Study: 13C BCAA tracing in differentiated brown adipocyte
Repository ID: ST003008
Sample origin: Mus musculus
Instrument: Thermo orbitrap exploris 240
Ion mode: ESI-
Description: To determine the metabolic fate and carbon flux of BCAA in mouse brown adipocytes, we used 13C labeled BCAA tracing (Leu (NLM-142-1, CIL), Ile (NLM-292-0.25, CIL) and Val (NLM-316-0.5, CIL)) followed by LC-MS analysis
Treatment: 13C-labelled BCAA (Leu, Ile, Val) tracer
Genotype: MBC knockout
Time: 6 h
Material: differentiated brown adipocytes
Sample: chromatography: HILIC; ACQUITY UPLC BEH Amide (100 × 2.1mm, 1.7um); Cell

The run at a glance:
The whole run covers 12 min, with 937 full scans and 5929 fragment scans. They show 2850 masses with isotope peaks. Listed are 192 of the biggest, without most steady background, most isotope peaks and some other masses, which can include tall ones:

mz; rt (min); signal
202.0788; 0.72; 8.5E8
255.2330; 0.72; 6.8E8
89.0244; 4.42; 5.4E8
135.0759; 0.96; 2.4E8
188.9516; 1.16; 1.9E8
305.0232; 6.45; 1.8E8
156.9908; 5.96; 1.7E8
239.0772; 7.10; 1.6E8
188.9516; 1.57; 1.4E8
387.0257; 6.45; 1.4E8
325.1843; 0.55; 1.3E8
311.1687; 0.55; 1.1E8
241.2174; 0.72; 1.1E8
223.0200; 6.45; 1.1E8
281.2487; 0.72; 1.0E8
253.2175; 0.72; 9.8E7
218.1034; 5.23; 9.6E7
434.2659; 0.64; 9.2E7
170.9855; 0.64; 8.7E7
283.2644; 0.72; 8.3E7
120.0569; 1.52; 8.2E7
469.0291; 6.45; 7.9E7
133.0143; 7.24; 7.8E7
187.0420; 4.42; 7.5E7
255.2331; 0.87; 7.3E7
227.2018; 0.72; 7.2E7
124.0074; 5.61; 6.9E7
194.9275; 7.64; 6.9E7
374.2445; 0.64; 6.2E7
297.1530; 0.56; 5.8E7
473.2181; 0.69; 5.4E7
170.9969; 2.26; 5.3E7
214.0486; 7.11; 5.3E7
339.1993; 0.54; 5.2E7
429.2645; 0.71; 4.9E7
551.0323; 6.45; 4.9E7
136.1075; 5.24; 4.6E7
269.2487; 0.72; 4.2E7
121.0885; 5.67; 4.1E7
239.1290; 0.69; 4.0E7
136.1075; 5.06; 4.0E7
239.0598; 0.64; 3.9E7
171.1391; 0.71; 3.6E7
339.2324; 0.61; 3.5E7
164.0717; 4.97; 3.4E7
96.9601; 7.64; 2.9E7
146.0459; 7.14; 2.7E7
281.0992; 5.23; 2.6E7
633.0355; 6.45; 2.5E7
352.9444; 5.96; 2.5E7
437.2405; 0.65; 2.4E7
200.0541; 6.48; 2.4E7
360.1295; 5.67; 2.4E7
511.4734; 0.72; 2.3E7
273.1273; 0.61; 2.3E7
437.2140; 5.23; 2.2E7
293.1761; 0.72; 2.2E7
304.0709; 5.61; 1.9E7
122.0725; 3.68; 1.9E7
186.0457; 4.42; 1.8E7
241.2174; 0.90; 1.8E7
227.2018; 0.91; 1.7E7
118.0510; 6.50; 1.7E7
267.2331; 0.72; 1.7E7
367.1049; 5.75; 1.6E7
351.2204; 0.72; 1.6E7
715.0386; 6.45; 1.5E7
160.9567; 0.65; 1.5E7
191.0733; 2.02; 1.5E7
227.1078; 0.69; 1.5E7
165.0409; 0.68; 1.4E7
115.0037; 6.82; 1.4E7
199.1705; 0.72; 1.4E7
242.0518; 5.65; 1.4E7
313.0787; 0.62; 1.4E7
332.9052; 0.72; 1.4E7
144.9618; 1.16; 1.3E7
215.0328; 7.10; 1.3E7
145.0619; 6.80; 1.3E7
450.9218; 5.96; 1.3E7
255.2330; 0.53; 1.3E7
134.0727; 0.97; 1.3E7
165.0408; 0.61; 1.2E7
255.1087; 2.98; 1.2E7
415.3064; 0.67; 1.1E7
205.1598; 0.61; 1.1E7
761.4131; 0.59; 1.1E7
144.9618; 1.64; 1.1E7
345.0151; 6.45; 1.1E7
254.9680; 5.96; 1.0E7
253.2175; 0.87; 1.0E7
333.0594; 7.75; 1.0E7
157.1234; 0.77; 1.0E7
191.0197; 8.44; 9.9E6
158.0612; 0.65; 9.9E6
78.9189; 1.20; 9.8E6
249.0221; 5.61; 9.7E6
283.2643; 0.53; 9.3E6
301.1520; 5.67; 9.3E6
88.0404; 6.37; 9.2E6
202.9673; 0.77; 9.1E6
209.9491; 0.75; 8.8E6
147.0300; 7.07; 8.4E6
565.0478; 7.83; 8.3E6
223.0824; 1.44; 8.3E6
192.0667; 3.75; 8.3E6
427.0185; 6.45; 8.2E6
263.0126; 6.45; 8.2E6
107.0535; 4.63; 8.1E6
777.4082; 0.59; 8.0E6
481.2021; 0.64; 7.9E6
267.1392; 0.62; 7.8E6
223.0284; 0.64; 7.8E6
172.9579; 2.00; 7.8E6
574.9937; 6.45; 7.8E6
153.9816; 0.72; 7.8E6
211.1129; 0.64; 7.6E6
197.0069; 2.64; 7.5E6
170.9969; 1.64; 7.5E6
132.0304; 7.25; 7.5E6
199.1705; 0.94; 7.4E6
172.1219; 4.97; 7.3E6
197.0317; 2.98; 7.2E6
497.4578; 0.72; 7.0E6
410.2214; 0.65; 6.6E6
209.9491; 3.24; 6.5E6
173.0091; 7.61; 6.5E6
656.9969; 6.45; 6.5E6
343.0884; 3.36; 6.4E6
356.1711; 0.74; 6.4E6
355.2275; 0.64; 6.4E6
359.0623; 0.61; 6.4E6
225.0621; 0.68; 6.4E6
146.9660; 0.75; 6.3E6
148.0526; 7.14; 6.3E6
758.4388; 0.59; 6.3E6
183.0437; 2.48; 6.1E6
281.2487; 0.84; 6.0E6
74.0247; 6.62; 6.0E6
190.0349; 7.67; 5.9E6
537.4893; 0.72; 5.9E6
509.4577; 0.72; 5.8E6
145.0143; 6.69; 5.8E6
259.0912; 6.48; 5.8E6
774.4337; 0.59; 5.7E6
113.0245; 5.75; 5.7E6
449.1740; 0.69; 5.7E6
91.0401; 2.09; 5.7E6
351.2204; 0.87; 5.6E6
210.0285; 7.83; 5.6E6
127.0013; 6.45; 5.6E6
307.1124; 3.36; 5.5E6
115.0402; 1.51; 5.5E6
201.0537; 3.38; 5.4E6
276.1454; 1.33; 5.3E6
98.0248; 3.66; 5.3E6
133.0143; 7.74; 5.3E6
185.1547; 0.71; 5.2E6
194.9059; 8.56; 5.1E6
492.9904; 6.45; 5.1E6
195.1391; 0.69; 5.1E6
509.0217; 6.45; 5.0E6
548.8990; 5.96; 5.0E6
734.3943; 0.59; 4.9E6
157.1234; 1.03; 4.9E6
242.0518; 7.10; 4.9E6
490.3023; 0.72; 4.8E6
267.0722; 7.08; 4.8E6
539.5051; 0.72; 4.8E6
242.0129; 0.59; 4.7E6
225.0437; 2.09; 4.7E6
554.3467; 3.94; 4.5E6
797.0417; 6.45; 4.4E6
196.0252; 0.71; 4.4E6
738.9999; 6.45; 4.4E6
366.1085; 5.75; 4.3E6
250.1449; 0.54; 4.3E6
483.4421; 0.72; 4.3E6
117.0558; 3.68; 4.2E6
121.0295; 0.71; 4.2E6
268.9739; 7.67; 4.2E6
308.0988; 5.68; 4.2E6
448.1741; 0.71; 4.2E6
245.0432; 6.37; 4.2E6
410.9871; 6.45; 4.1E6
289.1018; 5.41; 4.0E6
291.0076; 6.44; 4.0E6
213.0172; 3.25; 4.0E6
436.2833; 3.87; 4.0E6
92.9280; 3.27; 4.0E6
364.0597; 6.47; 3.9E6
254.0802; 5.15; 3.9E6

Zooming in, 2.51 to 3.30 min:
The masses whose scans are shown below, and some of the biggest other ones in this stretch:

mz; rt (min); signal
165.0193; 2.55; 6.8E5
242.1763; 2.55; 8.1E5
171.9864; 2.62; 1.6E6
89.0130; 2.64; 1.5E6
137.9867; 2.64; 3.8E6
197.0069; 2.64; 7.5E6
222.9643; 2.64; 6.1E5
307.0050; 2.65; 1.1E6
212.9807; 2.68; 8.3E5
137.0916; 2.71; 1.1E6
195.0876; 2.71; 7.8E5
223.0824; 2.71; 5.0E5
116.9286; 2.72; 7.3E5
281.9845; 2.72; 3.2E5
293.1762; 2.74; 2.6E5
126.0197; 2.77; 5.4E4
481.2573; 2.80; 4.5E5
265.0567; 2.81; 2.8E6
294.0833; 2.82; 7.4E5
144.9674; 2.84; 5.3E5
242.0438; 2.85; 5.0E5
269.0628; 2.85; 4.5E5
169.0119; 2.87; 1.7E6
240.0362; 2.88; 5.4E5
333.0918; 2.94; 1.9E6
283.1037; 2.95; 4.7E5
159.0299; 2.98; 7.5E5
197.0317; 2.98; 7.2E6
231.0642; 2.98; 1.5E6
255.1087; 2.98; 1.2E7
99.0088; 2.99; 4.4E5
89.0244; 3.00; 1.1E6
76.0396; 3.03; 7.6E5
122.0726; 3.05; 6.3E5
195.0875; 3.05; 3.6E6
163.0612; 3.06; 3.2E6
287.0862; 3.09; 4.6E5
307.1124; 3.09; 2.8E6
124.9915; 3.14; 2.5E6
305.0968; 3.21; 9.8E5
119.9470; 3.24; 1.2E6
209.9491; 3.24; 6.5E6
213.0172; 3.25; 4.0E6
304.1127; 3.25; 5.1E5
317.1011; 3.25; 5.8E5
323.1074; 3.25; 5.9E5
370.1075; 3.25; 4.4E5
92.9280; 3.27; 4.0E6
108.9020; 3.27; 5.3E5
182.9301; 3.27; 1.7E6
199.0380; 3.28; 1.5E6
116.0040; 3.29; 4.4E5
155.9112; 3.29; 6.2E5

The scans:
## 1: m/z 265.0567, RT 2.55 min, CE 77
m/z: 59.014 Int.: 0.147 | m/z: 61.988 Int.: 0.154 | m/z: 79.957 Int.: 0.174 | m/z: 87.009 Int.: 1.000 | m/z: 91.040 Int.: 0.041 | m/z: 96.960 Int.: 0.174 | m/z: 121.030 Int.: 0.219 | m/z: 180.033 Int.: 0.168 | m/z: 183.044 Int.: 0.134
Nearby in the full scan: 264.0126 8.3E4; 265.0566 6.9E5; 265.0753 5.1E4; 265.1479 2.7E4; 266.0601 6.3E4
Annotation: Tentative composition C9H13O9-. (p = 0.79).
Peaks: 121.030 C7H5O2- | 91.040 C3H7O3- | 87.009 C3H3O3- | 59.014 C2H3O2-

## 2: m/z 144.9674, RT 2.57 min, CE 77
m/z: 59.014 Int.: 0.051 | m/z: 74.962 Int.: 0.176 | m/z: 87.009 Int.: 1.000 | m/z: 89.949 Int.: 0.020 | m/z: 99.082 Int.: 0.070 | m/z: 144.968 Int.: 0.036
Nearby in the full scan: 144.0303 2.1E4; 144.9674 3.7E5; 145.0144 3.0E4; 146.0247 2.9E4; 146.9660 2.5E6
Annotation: Unassigned.

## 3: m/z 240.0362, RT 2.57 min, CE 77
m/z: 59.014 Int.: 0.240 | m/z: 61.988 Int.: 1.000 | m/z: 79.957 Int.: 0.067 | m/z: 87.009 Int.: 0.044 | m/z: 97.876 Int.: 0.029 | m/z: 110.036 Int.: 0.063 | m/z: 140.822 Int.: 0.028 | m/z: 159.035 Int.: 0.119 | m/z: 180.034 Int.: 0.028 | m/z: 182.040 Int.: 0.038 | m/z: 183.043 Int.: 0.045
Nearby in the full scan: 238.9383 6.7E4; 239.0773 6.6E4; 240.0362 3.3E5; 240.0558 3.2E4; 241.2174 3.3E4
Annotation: Tentative composition C6H10NO9-. (p = 0.51).
Peaks: 87.009 C3H3O3- | 59.014 C2H3O2-

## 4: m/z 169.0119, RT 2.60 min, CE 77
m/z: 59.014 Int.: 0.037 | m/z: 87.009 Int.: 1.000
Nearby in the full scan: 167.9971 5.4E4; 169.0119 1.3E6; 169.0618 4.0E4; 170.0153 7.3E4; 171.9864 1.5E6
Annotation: C5H6NaO5-; most likely C4H6O3 as [M-H+HCOONa]-. No structure assigned. Another ion of the same compound would help confirm this. (p = 0.84).
Peaks: 87.009 C3H3O3- (loss of C2H3NaO2)

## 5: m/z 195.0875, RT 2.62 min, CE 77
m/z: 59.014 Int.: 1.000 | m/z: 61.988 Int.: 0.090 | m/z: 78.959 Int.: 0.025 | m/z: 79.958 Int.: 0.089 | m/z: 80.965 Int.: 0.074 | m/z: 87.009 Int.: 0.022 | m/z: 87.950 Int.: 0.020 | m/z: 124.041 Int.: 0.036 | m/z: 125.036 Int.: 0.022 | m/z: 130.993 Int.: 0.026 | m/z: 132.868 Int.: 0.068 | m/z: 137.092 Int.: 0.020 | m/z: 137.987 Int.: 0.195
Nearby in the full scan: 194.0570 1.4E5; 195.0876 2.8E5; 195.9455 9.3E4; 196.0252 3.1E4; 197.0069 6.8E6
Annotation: Tentative composition C7H15O6-. Another ion of the same compound would help confirm this. (p = 0.79).
Peaks: 59.014 C2H3O2-

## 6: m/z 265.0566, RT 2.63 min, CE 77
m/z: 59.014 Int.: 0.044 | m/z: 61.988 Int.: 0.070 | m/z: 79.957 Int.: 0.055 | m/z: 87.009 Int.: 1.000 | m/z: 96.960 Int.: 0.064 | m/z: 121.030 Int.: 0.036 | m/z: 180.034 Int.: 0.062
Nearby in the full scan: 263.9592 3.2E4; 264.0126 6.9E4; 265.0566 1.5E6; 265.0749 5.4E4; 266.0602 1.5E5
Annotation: Tentative composition C9H13O9-. (p = 0.79).
Peaks: 87.009 C3H3O3- | 59.014 C2H3O2-
Chance of each structure for C9H14O9 [M-H]-: CC(=O)C(=O)OC1(O)OC(CO)C(O)C(O)C1O: 0.27 | not listed: 0.73

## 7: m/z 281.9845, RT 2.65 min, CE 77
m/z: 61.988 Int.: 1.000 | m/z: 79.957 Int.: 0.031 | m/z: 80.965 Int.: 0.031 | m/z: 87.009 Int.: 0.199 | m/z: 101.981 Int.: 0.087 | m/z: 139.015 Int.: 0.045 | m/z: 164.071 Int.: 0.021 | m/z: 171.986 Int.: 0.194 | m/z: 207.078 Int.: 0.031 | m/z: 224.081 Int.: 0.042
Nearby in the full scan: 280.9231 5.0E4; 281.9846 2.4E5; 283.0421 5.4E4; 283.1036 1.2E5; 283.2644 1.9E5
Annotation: Formula candidates: C8H9ClNO6S-, score 0.62.

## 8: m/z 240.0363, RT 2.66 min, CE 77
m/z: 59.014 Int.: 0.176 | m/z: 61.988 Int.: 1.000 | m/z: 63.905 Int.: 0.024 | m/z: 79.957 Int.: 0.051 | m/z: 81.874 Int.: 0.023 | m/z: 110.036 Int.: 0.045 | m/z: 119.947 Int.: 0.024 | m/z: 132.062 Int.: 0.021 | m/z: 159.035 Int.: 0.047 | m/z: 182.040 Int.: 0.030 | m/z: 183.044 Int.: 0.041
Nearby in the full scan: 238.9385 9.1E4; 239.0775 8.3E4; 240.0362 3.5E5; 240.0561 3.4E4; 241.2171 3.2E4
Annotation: Formula candidates: C6H10NO9-, score 0.69.

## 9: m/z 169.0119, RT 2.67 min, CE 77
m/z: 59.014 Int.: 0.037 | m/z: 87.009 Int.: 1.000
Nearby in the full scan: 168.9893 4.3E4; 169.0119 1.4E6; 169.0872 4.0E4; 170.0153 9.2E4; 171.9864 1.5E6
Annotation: C5H6NaO5-; most likely C4H6O3 as [M-H+HCOONa]-. No structure assigned. Another ion of the same compound would help confirm this. (p = 0.84).
Peaks: 87.009 C3H3O3- (loss of C2H3NaO2)

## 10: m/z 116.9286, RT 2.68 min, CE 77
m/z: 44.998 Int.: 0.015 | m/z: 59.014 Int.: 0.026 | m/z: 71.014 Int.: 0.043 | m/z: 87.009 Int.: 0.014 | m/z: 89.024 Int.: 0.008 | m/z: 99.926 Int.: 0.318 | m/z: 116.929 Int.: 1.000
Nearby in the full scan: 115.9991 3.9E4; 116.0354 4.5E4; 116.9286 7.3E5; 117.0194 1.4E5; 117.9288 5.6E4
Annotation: Unknown.

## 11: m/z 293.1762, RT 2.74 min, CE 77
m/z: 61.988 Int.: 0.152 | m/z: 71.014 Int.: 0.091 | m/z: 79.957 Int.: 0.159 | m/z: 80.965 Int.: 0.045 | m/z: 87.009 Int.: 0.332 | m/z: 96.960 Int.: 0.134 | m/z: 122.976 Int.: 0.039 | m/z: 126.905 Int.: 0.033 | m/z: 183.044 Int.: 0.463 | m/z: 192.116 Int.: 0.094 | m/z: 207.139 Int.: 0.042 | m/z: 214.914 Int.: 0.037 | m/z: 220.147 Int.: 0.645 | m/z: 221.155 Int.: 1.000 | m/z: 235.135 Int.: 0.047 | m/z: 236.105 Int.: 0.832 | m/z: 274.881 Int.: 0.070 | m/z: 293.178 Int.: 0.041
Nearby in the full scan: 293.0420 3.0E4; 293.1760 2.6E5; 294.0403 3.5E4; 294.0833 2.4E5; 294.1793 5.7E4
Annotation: Tentative composition C17H25O4-. The call may need more than this one scan. (p = 0.70).
Peaks: 293.178 C17H25O4- precursor | 236.105 C13H16O4-• | 235.135 C14H19O3- (loss of C3H6O) | 221.155 C14H21O2- (loss of C3H4O2) | 220.147 C14H20O2-• | 207.139 C13H19O2- (loss of C4H6O2) | 87.009 C3H3O3- | 71.014 C3H3O2-

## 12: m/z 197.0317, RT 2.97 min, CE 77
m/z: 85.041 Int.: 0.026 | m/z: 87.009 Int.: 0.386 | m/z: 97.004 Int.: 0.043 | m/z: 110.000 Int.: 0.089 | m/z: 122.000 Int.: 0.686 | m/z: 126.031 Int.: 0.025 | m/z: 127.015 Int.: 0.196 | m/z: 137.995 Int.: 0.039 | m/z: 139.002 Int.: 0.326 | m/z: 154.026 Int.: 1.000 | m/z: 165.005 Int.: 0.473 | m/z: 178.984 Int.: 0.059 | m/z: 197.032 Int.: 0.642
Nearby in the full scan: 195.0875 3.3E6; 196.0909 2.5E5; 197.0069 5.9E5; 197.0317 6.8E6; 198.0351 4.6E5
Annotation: The ion is C6H5N4O4-. (p = 0.95).
Peaks: 197.032 C6H5N4O4- precursor | 154.026 C5H4N3O3- (loss of HNCO) | 139.002 C4HN3O3-• | 127.015 C4H3N2O3- (loss of C2H2N2O) | 122.000 C4N3O2- (loss of C2H5NO2) | 110.000 C3N3O2- (loss of C3H5NO2) | 97.004 C3HN2O2- | 87.009 C3H3O3-

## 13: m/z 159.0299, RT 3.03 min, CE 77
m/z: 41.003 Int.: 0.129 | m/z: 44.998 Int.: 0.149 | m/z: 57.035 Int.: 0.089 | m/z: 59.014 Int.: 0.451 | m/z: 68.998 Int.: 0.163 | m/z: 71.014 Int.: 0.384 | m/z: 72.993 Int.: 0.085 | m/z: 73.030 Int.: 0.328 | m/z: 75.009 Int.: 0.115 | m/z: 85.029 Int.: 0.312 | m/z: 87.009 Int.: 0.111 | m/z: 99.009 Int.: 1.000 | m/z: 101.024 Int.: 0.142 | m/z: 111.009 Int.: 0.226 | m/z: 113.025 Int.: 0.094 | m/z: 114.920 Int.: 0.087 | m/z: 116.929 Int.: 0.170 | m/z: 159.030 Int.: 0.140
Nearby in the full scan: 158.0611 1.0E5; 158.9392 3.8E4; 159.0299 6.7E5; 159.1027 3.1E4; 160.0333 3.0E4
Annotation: The ion is C6H7O5-. (p = 1.00).
Peaks: 159.030 C6H7O5- precursor | 113.025 C5H5O3- (loss of CH2O2) | 111.009 C5H3O3- (loss of CH4O2) | 101.024 C4H5O3- (loss of C2H2O2) | 99.009 C4H3O3- (loss of C2H4O2) | 87.009 C3H3O3- (loss of C3H4O2) | 85.029 C4H5O2- (loss of C2H2O3) | 75.009 C2H3O3- (loss of C4H4O2) | 73.030 C3H5O2- (loss of C3H2O3) | 72.993 C2HO3- (loss of C4H6O2) | 71.014 C3H3O2- (loss of C3H4O3) | 68.998 C3HO2- (loss of C3H6O3) | 59.014 C2H3O2- | 57.035 C3H5O- | 44.998 CHO2- | 41.003 C2HO-

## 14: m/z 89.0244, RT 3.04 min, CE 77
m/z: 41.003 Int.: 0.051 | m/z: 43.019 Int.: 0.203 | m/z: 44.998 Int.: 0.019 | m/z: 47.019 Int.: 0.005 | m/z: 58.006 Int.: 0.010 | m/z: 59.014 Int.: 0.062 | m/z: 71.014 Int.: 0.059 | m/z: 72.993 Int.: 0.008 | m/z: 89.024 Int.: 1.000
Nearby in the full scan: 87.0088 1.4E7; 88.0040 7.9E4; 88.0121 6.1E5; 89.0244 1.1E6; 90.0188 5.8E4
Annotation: The ion is C3H5O3-. May be an in-source fragment. (p = 1.00).
Peaks: 89.024 C3H5O3- precursor | 72.993 C2HO3- (loss of CH4) | 71.014 C3H3O2- (loss of H2O) | 59.014 C2H3O2- (loss of CH2O) | 44.998 CHO2- (loss of C2H4O) | 43.019 C2H3O- (loss of CH2O2) | 41.003 C2HO- (loss of CH4O2)

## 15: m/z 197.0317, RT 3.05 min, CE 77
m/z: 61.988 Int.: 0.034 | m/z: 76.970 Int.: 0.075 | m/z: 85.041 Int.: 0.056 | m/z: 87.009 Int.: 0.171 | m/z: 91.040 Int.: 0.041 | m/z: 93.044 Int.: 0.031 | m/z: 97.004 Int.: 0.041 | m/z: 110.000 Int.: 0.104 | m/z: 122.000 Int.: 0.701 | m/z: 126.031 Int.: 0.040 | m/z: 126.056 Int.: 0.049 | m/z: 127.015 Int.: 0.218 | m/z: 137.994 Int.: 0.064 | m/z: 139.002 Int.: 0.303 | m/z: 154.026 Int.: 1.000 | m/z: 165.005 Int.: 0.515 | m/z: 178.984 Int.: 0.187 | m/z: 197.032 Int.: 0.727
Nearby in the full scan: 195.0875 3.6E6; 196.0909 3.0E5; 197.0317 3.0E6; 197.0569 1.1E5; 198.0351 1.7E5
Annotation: C6H5N4O4-; most likely C6H6N4O4 as [M-H]-. No structure assigned. (p = 0.79).
Peaks: 197.032 C6H5N4O4- precursor | 154.026 C5H4N3O3- (loss of HNCO) | 139.002 C4HN3O3-• | 137.994 C4N3O3- (loss of C2H5NO) | 127.015 C4H3N2O3- (loss of C2H2N2O) | 126.031 C4H4N3O2- (loss of C2HNO2) | 122.000 C4N3O2- (loss of C2H5NO2) | 110.000 C3N3O2- (loss of C3H5NO2) | 97.004 C3HN2O2- | 87.009 C3H3O3- | 85.041 C3H5N2O-

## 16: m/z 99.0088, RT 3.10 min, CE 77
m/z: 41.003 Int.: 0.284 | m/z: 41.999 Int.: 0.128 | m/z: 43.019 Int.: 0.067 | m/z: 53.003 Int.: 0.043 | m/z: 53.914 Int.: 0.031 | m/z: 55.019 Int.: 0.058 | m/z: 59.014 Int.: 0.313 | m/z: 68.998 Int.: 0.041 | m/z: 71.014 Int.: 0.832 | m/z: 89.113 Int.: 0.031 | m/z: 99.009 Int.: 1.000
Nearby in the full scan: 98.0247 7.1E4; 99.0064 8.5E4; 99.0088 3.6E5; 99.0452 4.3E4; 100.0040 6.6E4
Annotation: Elutes with scan 13, which has this ion among its fragments, so it may be a piece formed before the scan. Without that clue: The ion is C4H3O3-. (p = 1.00).
Peaks: 99.009 C4H3O3- precursor | 71.014 C3H3O2- (loss of CO) | 68.998 C3HO2- (loss of CH2O) | 55.019 C3H3O- (loss of CO2) | 53.003 C3HO- (loss of CH2O2) | 43.019 C2H3O- (loss of C2O2) | 41.003 C2HO- (loss of C2H2O2)

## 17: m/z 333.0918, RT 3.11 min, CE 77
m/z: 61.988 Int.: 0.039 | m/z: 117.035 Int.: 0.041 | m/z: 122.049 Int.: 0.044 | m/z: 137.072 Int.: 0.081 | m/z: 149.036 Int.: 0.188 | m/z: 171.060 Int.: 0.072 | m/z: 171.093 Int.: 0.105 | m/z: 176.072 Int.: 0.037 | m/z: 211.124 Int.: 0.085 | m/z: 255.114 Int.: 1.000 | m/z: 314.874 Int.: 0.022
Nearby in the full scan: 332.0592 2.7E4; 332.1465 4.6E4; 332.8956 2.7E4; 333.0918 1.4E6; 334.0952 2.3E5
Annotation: The ion is C16H17N2O4S-. (p = 0.99).
Peaks: 255.114 C15H15N2O2- (loss of CH2O2S) | 211.124 C14H15N2- | 171.093 C11H11N2- | 171.060 C7H11N2OS- | 149.036 C7H5N2O2- | 137.072 C7H9N2O- | 117.035 C8H5O-

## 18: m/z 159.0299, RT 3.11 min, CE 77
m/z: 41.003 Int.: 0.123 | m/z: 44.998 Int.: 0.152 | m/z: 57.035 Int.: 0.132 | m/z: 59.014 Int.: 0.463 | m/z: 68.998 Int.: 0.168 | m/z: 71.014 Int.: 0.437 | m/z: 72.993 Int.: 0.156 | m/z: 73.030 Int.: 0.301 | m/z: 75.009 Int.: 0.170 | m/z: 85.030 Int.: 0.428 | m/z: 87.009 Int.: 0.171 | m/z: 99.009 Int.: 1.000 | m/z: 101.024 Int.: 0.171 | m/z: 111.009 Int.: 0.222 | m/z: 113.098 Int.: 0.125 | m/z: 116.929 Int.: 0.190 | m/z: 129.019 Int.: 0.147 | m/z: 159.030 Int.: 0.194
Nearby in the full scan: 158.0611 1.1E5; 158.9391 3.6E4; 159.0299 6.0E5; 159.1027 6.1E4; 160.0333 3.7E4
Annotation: The ion is C6H7O5-. (p = 1.00).
Peaks: 159.030 C6H7O5- precursor | 129.019 C5H5O4- (loss of CH2O) | 111.009 C5H3O3- (loss of CH4O2) | 101.024 C4H5O3- (loss of C2H2O2) | 99.009 C4H3O3- (loss of C2H4O2) | 87.009 C3H3O3- (loss of C3H4O2) | 85.030 C4H5O2- (loss of C2H2O3) | 75.009 C2H3O3- (loss of C4H4O2) | 73.030 C3H5O2- (loss of C3H2O3) | 72.993 C2HO3- (loss of C4H6O2) | 71.014 C3H3O2- (loss of C3H4O3) | 68.998 C3HO2- (loss of C3H6O3) | 59.014 C2H3O2- | 57.035 C3H5O- | 44.998 CHO2- | 41.003 C2HO-

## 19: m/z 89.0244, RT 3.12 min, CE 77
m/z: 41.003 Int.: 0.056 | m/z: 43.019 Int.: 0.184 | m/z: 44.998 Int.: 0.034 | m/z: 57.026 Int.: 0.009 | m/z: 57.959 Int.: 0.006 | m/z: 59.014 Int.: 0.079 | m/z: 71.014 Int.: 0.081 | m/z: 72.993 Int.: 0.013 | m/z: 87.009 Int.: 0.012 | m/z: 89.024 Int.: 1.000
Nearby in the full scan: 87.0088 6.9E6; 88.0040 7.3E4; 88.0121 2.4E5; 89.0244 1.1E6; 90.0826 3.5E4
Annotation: The ion is C3H5O3-. May be an in-source fragment. (p = 1.00).
Peaks: 89.024 C3H5O3- precursor | 72.993 C2HO3- (loss of CH4) | 71.014 C3H3O2- (loss of H2O) | 59.014 C2H3O2- (loss of CH2O) | 44.998 CHO2- (loss of C2H4O) | 43.019 C2H3O- (loss of CH2O2) | 41.003 C2HO- (loss of CH4O2)

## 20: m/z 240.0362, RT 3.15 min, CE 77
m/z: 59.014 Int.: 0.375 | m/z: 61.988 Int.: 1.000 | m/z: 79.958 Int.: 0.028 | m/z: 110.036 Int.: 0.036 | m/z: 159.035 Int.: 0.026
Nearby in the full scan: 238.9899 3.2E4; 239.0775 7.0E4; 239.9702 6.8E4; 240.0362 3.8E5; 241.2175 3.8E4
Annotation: Tentative composition C6H10NO9-. (p = 0.51).
Peaks: 59.014 C2H3O2-

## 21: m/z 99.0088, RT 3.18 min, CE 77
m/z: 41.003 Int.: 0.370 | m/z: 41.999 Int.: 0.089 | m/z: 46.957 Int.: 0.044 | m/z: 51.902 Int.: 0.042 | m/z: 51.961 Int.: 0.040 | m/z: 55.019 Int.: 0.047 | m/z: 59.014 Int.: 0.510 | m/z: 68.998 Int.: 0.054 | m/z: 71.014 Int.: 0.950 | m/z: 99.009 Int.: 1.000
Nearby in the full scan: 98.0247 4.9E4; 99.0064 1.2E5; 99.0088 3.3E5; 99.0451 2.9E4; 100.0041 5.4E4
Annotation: Appears at about the same time as scan 13, whose fragments include this mass, so it may be a piece broken off in the ion source. From this scan alone: The ion is C4H3O3-. (p = 1.00).
Peaks: 99.009 C4H3O3- precursor | 71.014 C3H3O2- (loss of CO) | 68.998 C3HO2- (loss of CH2O) | 55.019 C3H3O- (loss of CO2) | 41.003 C2HO- (loss of C2H2O2)

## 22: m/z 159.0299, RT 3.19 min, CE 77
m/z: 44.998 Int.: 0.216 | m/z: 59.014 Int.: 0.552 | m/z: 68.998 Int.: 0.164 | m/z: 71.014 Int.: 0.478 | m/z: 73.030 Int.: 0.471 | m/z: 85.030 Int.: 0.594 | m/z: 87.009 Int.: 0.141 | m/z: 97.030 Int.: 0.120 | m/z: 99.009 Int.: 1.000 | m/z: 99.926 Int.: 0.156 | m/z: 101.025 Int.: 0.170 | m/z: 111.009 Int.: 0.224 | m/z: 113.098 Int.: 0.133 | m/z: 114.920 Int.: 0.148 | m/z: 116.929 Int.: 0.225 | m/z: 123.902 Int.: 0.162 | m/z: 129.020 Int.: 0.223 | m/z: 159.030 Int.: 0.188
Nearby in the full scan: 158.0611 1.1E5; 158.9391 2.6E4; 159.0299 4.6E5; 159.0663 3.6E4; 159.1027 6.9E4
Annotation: Level 3: related to the [M-H]- ion of Dehydroascorbic acid, O=C1OC(C(O)CO)C(=O)C1=O, with +H2 -O (-13.9793 Da). Formula C6H8O5, [M-H]-. The scaffold is a hypothesis.
Peaks: 159.030 C6H7O5- precursor | 129.020 C5H5O4- (loss of CH2O) | 111.009 C5H3O3- (loss of CH4O2) | 101.025 C4H5O3- (loss of C2H2O2) | 99.009 C4H3O3- (loss of C2H4O2) | 97.030 C5H5O2- (loss of CH2O3) | 87.009 C3H3O3- (loss of C3H4O2) | 85.030 C4H5O2- (loss of C2H2O3) | 73.030 C3H5O2- (loss of C3H2O3) | 71.014 C3H3O2- (loss of C3H4O3) | 68.998 C3HO2- (loss of C3H6O3) | 59.014 C2H3O2-

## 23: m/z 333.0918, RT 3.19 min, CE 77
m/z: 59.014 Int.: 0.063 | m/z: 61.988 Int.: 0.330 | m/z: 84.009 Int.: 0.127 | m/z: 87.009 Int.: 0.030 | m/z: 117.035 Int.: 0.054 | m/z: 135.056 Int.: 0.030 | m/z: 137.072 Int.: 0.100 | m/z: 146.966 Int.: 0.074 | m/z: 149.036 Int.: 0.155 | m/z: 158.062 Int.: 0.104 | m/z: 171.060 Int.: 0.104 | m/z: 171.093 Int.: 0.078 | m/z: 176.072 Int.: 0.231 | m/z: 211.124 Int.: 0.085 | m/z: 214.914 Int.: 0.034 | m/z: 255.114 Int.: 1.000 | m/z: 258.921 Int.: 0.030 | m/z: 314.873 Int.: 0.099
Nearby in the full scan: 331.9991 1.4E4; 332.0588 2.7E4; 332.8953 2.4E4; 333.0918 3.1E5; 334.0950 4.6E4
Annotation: The ion is C16H17N2O4S-. (p = 1.00).
Peaks: 255.114 C15H15N2O2- (loss of CH2O2S) | 211.124 C14H15N2- | 176.072 C10H10NO2- | 171.093 C11H11N2- | 171.060 C7H11N2OS- | 158.062 C10H8NO- | 149.036 C7H5N2O2- | 137.072 C7H9N2O- | 117.035 C8H5O- | 84.009 C3H2NO2- | 59.014 C2H3O2-

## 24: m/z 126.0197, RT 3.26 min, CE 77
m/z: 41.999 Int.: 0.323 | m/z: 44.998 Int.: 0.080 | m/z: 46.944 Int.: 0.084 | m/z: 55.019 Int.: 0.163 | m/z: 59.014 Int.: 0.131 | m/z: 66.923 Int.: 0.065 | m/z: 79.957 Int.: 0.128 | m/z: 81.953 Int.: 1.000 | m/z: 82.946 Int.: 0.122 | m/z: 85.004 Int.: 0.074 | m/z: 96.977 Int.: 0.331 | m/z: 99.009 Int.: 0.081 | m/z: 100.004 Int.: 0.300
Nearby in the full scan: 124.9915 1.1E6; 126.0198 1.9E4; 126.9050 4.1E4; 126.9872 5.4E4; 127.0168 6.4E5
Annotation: C5H4NO3-; most likely C5H5NO3 as [M-H]-. No structure assigned. Some main peaks are unassigned, so the spectrum may be mixed. The spectrum may be mixed.

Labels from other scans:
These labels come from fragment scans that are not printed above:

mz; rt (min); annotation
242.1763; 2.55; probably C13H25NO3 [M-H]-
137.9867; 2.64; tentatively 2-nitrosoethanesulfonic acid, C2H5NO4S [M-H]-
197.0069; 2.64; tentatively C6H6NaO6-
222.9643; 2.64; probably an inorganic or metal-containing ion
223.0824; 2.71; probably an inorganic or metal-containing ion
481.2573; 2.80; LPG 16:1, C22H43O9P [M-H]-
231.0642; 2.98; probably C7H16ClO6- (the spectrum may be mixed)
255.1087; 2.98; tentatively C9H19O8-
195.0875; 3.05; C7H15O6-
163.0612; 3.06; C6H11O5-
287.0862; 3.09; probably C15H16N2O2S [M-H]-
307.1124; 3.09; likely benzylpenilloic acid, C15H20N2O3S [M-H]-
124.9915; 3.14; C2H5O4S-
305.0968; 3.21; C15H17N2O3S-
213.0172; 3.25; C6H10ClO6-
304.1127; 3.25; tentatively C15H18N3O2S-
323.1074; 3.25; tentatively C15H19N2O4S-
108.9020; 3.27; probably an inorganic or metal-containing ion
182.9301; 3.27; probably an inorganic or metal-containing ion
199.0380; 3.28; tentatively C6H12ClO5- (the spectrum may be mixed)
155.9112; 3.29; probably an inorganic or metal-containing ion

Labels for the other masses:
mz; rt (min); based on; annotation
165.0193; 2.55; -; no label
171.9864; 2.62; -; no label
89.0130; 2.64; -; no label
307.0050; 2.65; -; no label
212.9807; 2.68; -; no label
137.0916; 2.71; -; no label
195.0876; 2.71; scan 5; tentatively C7H15O6-
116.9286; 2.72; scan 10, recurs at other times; no label (perhaps background, or a peak's tail)
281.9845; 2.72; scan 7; no label
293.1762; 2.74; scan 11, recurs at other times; tentatively C17H25O4- (perhaps background, or a peak's tail)
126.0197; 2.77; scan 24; probably C5H5NO3 [M-H]- (the spectrum may be mixed)
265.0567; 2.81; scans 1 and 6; tentatively C9H13O9-
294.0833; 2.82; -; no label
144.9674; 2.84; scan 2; no label
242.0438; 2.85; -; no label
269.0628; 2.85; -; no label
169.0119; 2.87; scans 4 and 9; probably C4H6O3 [M-H+HCOONa]-
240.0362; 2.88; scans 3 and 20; tentatively C6H10NO9-
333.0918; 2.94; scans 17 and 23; C16H17N2O4S-
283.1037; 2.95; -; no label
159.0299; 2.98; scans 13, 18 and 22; probably C6H8O5 [M-H]-
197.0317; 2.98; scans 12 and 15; probably C6H6N4O4 [M-H]-
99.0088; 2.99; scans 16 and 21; C4H3O3-
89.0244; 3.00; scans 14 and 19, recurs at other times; C3H5O3- (perhaps background, or a peak's tail)
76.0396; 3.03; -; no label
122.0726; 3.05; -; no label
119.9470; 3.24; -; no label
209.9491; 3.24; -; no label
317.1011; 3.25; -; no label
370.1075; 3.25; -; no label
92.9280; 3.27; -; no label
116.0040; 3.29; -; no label